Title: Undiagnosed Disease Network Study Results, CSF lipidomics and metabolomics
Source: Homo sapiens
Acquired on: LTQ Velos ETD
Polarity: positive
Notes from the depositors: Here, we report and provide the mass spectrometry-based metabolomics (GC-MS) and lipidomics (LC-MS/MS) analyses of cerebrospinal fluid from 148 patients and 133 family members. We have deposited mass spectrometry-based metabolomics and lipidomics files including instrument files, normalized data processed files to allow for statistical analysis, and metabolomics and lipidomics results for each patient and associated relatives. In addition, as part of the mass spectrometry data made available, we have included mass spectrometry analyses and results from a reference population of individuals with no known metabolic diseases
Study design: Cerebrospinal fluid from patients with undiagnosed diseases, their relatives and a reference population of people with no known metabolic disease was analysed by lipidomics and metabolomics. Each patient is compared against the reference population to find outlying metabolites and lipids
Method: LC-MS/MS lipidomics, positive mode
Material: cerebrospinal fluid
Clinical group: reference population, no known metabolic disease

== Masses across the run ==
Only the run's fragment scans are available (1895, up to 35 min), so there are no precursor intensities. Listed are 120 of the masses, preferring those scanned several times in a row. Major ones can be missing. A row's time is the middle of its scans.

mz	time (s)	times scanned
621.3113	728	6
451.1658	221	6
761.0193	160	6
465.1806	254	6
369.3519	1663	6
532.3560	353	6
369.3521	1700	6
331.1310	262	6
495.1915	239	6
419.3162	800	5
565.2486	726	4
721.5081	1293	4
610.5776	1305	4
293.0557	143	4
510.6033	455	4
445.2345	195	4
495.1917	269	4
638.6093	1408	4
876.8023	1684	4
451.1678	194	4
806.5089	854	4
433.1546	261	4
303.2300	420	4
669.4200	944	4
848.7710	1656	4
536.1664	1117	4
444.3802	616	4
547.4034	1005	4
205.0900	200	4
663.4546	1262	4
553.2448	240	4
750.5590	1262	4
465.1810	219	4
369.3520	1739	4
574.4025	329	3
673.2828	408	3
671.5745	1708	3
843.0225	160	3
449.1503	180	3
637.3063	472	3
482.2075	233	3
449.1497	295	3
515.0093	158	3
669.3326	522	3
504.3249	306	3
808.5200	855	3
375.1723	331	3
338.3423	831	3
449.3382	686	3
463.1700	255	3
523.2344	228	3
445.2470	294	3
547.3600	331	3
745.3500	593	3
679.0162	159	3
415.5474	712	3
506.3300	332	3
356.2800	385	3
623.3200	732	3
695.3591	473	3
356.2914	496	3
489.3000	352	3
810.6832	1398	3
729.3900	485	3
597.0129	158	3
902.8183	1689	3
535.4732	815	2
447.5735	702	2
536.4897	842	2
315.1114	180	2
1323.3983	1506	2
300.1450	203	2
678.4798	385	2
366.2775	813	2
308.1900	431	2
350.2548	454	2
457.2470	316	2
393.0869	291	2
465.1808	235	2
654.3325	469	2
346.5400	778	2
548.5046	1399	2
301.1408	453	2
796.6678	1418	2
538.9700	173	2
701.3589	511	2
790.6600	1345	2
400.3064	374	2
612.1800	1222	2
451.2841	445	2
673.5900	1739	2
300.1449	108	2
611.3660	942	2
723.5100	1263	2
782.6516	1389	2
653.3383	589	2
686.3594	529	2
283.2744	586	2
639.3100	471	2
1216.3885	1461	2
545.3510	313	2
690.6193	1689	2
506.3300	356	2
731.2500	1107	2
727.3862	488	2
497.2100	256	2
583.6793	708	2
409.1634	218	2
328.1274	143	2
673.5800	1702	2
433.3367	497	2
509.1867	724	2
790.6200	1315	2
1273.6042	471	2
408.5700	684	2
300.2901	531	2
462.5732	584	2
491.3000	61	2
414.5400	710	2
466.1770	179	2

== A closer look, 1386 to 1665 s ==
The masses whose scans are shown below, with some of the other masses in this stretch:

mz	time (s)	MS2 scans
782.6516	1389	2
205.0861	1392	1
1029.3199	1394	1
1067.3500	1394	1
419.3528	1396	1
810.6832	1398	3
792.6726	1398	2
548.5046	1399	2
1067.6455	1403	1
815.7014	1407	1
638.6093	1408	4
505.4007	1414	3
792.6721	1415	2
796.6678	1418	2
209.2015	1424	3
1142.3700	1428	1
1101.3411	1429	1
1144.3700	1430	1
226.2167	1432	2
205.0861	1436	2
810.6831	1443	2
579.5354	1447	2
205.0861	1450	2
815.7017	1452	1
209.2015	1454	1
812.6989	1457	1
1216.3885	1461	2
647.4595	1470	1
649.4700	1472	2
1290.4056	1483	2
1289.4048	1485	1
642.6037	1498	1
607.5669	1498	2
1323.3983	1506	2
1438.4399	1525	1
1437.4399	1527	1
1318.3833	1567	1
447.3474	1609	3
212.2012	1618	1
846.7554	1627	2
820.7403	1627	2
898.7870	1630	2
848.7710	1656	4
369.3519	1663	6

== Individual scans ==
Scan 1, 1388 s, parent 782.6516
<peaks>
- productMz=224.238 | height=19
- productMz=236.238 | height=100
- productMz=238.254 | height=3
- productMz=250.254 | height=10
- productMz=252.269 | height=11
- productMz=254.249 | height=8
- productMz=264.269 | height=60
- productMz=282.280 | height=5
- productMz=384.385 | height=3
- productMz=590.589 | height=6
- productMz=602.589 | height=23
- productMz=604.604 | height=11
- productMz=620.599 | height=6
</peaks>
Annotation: Fragments are those of a hexosylceramide. Mass fits HexCer 40:2;O2, C46H87NO8, as [M+H]+.
Peak assignments:
- 224.238 = C15H30N+
- 236.238 = C16H30N+
- 250.254 = C17H32N+
- 252.269 = C17H34N+
- 254.249 = C16H32NO+
- 264.269 = C18H34N+
- 282.280 = C18H36NO+
- 590.589 = C39H76NO2+
- 602.589 = C40H76NO2+
- 604.604 = C40H78NO2+
- 620.599 = C40H78NO3+

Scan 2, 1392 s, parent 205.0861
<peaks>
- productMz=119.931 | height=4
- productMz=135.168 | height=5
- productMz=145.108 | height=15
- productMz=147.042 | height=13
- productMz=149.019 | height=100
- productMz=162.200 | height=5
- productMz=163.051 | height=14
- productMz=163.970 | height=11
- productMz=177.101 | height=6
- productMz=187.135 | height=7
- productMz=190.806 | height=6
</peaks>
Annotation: Tentative composition C12H13O3+. A better scan would help confirm this. Some main peaks are unassigned, so the spectrum may be mixed.

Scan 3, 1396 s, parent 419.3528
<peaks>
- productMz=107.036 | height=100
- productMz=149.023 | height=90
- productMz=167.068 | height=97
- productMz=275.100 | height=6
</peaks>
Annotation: Tentative composition C27H47O3+. A better scan would help confirm this. Some main peaks are unassigned, so the spectrum may be mixed.

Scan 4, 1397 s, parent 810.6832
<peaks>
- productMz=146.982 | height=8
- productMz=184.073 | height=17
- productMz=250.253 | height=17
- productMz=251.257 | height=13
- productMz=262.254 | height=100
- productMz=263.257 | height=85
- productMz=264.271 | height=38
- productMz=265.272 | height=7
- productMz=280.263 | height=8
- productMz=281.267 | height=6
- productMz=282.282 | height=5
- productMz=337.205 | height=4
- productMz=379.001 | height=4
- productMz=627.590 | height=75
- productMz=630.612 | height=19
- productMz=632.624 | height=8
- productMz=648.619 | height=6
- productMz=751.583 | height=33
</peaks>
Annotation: Lipid: HexCer 42:2;O2 (C48H91NO8, [M+H]+). Only the total of carbons and double bonds is known.
Peak assignments:
- 250.253 = C17H32N+
- 262.254 = C18H32N+
- 264.271 = C18H34N+
- 280.263 = C18H34NO+
- 282.282 = C18H36NO+
- 627.590 = C39H79O5+

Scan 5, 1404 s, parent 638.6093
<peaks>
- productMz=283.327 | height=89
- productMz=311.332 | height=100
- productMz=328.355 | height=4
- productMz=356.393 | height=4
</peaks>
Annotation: Composition C40H80NO4+; not identified further.
Peak assignments:
- 311.332 = C21H43O+

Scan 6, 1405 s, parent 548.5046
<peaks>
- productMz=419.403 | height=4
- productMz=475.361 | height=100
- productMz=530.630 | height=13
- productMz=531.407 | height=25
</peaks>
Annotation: Composition C35H66NO3+; not identified further. A better scan would help confirm this.

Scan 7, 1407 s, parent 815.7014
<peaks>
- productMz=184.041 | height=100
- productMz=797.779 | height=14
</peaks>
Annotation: Likely the lipid SM 42:1;O2 (C47H95N2O6P, [M+H]+). A better scan would help confirm this.

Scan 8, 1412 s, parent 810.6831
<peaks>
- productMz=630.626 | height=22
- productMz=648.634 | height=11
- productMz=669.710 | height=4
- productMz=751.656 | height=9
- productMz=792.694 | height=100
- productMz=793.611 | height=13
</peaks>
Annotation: Tentative composition C48H92NO8+. A better scan would help confirm this. Some main peaks are unassigned, so the spectrum may be mixed.

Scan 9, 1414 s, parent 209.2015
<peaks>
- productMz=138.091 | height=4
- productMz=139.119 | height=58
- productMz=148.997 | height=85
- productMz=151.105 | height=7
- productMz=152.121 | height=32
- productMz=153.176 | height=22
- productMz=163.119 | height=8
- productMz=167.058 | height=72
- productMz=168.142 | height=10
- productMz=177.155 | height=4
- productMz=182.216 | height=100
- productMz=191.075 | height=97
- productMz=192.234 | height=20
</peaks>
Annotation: Composition C13H25N2+; not identified further. A better scan would help confirm this. Some main peaks are unassigned, so the spectrum may be mixed.

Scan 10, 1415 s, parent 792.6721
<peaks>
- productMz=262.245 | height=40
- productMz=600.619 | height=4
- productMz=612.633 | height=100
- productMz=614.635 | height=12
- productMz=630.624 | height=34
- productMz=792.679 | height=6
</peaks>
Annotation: C48H90NO7+; most likely C48H91NO8 as [M+H-H2O]+. No structure assigned.
Peak assignments:
- 612.633 = C39H82NO3+
- 630.624 = C42H80NO2+
- 792.679 = C48H90NO7+ precursor

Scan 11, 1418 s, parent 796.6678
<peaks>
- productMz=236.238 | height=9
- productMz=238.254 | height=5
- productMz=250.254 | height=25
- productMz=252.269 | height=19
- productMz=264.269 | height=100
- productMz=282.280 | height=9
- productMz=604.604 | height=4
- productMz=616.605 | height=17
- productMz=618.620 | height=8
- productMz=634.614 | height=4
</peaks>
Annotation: [M+H]+ of HexCer 18:1;O2/23:1, C47H89NO8 (rule-based lipid annotation). Double-bond positions are not determined.
Peak assignments:
- 236.238 = C16H30N+
- 238.254 = C16H32N+
- 250.254 = C17H32N+
- 252.269 = C17H34N+
- 264.269 = C18H34N+
- 282.280 = C18H36NO+
- 604.604 = C40H78NO2+
- 616.605 = C41H78NO2+
- 618.620 = C41H80NO2+

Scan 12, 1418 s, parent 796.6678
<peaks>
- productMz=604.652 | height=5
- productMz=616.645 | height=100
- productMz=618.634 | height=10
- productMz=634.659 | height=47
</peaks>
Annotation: C47H90NO8+; most likely C47H89NO8 as [M+H]+. No structure assigned. Class: Sphingolipids. A better scan would help confirm this.
Peak assignments:
- 616.645 = C42H82NO+

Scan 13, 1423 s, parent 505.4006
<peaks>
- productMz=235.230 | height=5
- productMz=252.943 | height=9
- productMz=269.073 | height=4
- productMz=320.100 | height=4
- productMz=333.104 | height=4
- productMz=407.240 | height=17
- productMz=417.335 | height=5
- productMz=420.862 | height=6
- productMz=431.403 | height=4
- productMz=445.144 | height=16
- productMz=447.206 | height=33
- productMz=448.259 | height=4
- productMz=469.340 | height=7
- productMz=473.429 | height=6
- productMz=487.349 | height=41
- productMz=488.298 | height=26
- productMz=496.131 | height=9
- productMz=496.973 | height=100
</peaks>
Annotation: Tentative composition C30H53N2O4+. A better scan would help confirm this. Some main peaks are unassigned, so the spectrum may be mixed.

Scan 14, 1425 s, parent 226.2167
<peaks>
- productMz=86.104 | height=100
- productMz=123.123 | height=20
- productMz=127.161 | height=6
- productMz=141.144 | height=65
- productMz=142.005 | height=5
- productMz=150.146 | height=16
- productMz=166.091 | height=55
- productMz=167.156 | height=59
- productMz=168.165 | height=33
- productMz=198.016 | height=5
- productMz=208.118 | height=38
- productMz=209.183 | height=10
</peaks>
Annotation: Tentative composition C14H28NO+. A better scan would help confirm this. Some main peaks are unassigned, so the spectrum may be mixed.

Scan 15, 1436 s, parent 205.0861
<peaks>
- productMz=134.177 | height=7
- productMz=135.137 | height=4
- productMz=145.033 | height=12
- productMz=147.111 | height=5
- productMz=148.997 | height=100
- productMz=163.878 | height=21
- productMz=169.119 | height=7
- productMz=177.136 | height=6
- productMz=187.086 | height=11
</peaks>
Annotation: Tentative composition C12H13O3+. A better scan would help confirm this. Some main peaks are unassigned, so the spectrum may be mixed.

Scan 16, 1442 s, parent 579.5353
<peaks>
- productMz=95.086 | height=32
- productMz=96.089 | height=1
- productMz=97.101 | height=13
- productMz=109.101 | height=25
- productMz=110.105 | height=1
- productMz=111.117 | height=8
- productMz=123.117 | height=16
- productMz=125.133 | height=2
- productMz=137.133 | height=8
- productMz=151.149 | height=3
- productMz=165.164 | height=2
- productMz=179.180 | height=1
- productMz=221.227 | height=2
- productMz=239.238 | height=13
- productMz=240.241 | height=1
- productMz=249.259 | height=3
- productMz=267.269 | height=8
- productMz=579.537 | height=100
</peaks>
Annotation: Tentative composition C37H71O4+.
Peak assignments:
- 95.086 = C7H11+
- 97.101 = C7H13+
- 109.101 = C8H13+
- 111.117 = C8H15+
- 123.117 = C9H15+
- 125.133 = C9H17+
- 137.133 = C10H17+
- 151.149 = C11H19+
- 165.164 = C12H21+
- 221.227 = C16H29+
- 239.238 = C16H31O+
- 249.259 = C18H33+
- 267.269 = C18H35O+
- 579.537 = C37H71O4+ precursor

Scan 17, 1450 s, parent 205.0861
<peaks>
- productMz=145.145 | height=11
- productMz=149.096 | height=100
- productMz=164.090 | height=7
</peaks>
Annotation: Composition C12H13O3+; not identified further.
Peak assignments:
- 149.096 = C10H13O+
Candidates for C12H12O3 [M+H]+, with the chance of each:
- 0.18 4-ethyl-7-methoxycoumarin, CCc1cc(=O)oc2cc(OC)ccc12
- 0.82 not listed

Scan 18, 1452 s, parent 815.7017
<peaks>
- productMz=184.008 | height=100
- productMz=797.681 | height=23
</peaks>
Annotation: Tentative composition C47H96N2O6P+. A better scan would help confirm this.

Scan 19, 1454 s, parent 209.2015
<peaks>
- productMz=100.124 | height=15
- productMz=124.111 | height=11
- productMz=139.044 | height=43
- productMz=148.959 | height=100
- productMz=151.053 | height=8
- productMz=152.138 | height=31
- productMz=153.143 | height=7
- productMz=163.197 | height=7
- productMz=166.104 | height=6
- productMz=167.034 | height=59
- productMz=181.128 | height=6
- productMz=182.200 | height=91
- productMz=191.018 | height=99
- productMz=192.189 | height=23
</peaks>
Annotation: Composition C13H25N2+; not identified further. A better scan would help confirm this. Some main peaks are unassigned, so the spectrum may be mixed.

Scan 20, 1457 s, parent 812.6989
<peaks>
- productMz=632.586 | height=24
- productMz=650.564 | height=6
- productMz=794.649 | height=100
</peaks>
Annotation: Tentative composition C48H94NO8+. Some main peaks are unassigned, so the spectrum may be mixed.

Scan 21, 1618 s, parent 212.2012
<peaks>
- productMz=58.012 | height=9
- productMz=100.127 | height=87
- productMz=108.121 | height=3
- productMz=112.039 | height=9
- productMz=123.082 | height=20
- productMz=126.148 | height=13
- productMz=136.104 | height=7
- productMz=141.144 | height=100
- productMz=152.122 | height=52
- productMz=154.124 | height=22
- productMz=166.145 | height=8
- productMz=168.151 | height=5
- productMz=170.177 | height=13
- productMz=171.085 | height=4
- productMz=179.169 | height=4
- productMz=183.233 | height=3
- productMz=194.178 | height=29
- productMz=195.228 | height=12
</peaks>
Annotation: Tentative composition C13H26NO+. Some main peaks are unassigned, so the spectrum may be mixed.

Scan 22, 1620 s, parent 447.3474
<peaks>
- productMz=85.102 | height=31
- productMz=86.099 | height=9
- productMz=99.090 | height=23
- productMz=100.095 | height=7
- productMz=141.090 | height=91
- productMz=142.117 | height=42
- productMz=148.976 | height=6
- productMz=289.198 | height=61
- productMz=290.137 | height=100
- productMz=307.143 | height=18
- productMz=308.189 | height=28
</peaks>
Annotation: Tentative composition C28H47O4+. Some main peaks are unassigned, so the spectrum may be mixed.

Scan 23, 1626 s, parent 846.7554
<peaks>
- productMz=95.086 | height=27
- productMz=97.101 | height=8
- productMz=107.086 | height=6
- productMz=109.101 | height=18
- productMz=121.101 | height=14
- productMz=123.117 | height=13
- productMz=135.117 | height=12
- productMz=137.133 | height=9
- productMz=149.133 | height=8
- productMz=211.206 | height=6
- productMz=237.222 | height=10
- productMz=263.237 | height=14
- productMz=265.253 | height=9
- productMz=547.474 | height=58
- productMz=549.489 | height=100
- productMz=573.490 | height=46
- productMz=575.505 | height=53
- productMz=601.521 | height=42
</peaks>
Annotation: Lipid: TG 50:3 (C53H96O6, [M+NH4]+).
Peak assignments:
- 95.086 = C7H11+
- 97.101 = C7H13+
- 107.086 = C8H11+
- 109.101 = C8H13+
- 121.101 = C9H13+
- 123.117 = C9H15+
- 135.117 = C10H15+
- 137.133 = C10H17+
- 149.133 = C11H17+
- 211.206 = C14H27O+
- 237.222 = C16H29O+
- 263.237 = C18H31O+
- 265.253 = C18H33O+
- 547.474 = C35H63O4+
- 549.489 = C35H65O4+
- 573.490 = C37H65O4+
- 575.505 = C37H67O4+
- 601.521 = C39H69O4+

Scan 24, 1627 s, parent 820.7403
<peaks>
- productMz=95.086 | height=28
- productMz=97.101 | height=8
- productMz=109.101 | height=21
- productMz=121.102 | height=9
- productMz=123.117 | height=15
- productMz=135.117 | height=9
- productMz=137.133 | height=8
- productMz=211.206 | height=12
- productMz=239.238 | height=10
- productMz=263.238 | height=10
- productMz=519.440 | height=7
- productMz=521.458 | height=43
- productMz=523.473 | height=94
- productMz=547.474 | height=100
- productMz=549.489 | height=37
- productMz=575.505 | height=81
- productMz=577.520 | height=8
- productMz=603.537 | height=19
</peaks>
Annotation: [M+NH4]+ of TG 48:2, C51H94O6 (rule-based lipid annotation).
Peak assignments:
- 95.086 = C7H11+
- 97.101 = C7H13+
- 109.101 = C8H13+
- 121.102 = C9H13+
- 123.117 = C9H15+
- 135.117 = C10H15+
- 137.133 = C10H17+
- 211.206 = C14H27O+
- 239.238 = C16H31O+
- 263.238 = C18H31O+
- 519.440 = C33H59O4+
- 521.458 = C33H61O4+
- 523.473 = C33H63O4+
- 547.474 = C35H63O4+
- 549.489 = C35H65O4+
- 575.505 = C37H67O4+
- 577.520 = C37H69O4+
- 603.537 = C39H71O4+

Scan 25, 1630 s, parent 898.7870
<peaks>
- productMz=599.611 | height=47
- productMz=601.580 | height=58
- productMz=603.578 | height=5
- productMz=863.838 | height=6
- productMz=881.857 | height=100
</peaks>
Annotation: Tentative composition C57H104NO6+. A better scan would help confirm this.
Peak assignments:
- 599.611 = C42H79O+

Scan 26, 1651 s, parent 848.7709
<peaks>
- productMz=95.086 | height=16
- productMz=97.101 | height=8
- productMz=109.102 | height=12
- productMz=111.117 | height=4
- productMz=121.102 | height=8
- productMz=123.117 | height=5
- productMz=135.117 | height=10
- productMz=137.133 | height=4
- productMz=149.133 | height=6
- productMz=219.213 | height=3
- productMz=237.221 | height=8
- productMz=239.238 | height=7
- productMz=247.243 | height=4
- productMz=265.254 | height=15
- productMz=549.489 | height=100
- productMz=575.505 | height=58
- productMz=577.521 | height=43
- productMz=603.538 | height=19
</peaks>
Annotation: Level 3: TG 50:2 | C53H98O6 | [M+NH4]+.
Peak assignments:
- 95.086 = C7H11+
- 97.101 = C7H13+
- 109.102 = C8H13+
- 121.102 = C9H13+
- 123.117 = C9H15+
- 135.117 = C10H15+
- 149.133 = C11H17+
- 237.221 = C16H29O+
- 239.238 = C16H31O+
- 247.243 = C18H31+
- 265.254 = C18H33O+
- 549.489 = C35H65O4+
- 575.505 = C37H67O4+
- 577.521 = C37H69O4+
- 603.538 = C39H71O4+

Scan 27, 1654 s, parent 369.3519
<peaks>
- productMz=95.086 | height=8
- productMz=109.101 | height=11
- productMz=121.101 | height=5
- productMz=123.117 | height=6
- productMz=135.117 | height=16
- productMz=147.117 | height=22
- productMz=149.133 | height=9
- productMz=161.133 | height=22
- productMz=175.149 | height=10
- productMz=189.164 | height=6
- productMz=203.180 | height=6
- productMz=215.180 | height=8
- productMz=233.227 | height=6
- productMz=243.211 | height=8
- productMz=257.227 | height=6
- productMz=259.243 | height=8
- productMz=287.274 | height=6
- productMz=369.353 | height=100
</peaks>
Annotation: Composition C27H45+; not identified further. Class: Steroids and steroid derivatives.
Peak assignments:
- 95.086 = C7H11+
- 109.101 = C8H13+
- 121.101 = C9H13+
- 123.117 = C9H15+
- 135.117 = C10H15+
- 147.117 = C11H15+
- 149.133 = C11H17+
- 161.133 = C12H17+
- 175.149 = C13H19+
- 189.164 = C14H21+
- 203.180 = C15H23+
- 215.180 = C16H23+
- 233.227 = C17H29+
- 243.211 = C18H27+
- 257.227 = C19H29+
- 259.243 = C19H31+
- 287.274 = C21H35+
- 369.353 = C27H45+ precursor

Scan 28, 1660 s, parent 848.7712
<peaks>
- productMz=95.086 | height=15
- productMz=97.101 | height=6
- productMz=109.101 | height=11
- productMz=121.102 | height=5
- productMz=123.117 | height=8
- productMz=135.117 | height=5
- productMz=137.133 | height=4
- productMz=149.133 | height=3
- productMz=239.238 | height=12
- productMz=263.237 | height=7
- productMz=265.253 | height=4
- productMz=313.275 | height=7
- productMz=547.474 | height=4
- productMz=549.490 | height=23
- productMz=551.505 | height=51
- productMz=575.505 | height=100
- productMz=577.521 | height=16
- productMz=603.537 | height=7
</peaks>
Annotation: Level 3: TG 50:2 | C53H98O6 | [M+NH4]+.
Peak assignments:
- 95.086 = C7H11+
- 97.101 = C7H13+
- 109.101 = C8H13+
- 121.102 = C9H13+
- 123.117 = C9H15+
- 135.117 = C10H15+
- 137.133 = C10H17+
- 239.238 = C16H31O+
- 263.237 = C18H31O+
- 313.275 = C19H37O3+
- 549.490 = C35H65O4+
- 551.505 = C35H67O4+
- 575.505 = C37H67O4+
- 577.521 = C37H69O4+
- 603.537 = C39H71O4+

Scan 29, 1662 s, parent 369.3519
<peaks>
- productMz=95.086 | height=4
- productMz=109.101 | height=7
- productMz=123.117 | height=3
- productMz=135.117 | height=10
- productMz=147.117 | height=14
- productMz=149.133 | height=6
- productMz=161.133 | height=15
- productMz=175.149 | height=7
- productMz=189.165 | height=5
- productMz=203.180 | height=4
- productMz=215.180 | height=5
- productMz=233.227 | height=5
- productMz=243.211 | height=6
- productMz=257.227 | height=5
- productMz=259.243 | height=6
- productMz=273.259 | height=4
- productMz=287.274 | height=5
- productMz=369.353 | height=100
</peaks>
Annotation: Composition C27H45+; not identified further. Class: Steroids and steroid derivatives.
Peak assignments:
- 95.086 = C7H11+
- 109.101 = C8H13+
- 123.117 = C9H15+
- 135.117 = C10H15+
- 147.117 = C11H15+
- 149.133 = C11H17+
- 161.133 = C12H17+
- 175.149 = C13H19+
- 189.165 = C14H21+
- 203.180 = C15H23+
- 215.180 = C16H23+
- 233.227 = C17H29+
- 243.211 = C18H27+
- 257.227 = C19H29+
- 259.243 = C19H31+
- 273.259 = C20H33+
- 287.274 = C21H35+
- 369.353 = C27H45+ precursor

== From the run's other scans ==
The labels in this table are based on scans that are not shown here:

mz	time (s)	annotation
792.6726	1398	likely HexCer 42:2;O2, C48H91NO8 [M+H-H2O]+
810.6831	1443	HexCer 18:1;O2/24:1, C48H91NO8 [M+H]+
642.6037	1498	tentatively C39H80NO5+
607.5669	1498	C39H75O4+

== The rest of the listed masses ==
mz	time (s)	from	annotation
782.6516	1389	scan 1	HexCer 40:2;O2, C46H87NO8 [M+H]+
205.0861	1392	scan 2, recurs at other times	tentatively C12H13O3+ (the spectrum may be mixed) (perhaps background, or a peak's tail)
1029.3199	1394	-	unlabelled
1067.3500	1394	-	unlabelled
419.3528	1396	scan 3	tentatively C27H47O3+ (the spectrum may be mixed)
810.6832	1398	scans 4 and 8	HexCer 42:2;O2, C48H91NO8 [M+H]+
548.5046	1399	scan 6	probably C35H66NO3+
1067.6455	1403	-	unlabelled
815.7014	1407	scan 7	likely SM 42:1;O2, C47H95N2O6P [M+H]+
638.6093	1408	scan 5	C40H80NO4+
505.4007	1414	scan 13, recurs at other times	tentatively C30H53N2O4+ (the spectrum may be mixed) (perhaps background, or a peak's tail)
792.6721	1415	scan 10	probably C48H91NO8 [M+H-H2O]+
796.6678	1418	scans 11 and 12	HexCer 18:1;O2/23:1, C47H89NO8 [M+H]+
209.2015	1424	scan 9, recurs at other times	probably C13H25N2+ (the spectrum may be mixed) (perhaps background, or a peak's tail)
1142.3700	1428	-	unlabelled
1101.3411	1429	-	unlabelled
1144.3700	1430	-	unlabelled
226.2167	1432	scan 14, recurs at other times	tentatively C14H28NO+ (the spectrum may be mixed) (perhaps background, or a peak's tail)
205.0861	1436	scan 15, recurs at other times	tentatively C12H13O3+ (the spectrum may be mixed) (perhaps background, or a peak's tail)
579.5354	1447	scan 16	tentatively C37H71O4+
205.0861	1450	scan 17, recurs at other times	C12H13O3+ (perhaps background, or a peak's tail)
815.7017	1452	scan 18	tentatively C47H96N2O6P+
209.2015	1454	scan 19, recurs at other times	probably C13H25N2+ (the spectrum may be mixed) (perhaps background, or a peak's tail)
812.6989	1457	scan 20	tentatively C48H94NO8+ (the spectrum may be mixed)
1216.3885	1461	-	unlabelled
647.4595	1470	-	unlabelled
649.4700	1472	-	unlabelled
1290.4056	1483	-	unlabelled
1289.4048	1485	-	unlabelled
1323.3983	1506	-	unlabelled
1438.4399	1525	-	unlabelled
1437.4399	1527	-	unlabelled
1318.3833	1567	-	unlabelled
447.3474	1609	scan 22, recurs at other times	tentatively C28H47O4+ (the spectrum may be mixed) (perhaps background, or a peak's tail)
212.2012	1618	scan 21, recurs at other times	tentatively C13H26NO+ (the spectrum may be mixed) (perhaps background, or a peak's tail)
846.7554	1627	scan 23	TG 50:3, C53H96O6 [M+NH4]+
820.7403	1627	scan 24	TG 48:2, C51H94O6 [M+NH4]+
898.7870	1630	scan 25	tentatively C57H104NO6+
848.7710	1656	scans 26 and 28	TG 50:2, C53H98O6 [M+NH4]+
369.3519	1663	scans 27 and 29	C27H45+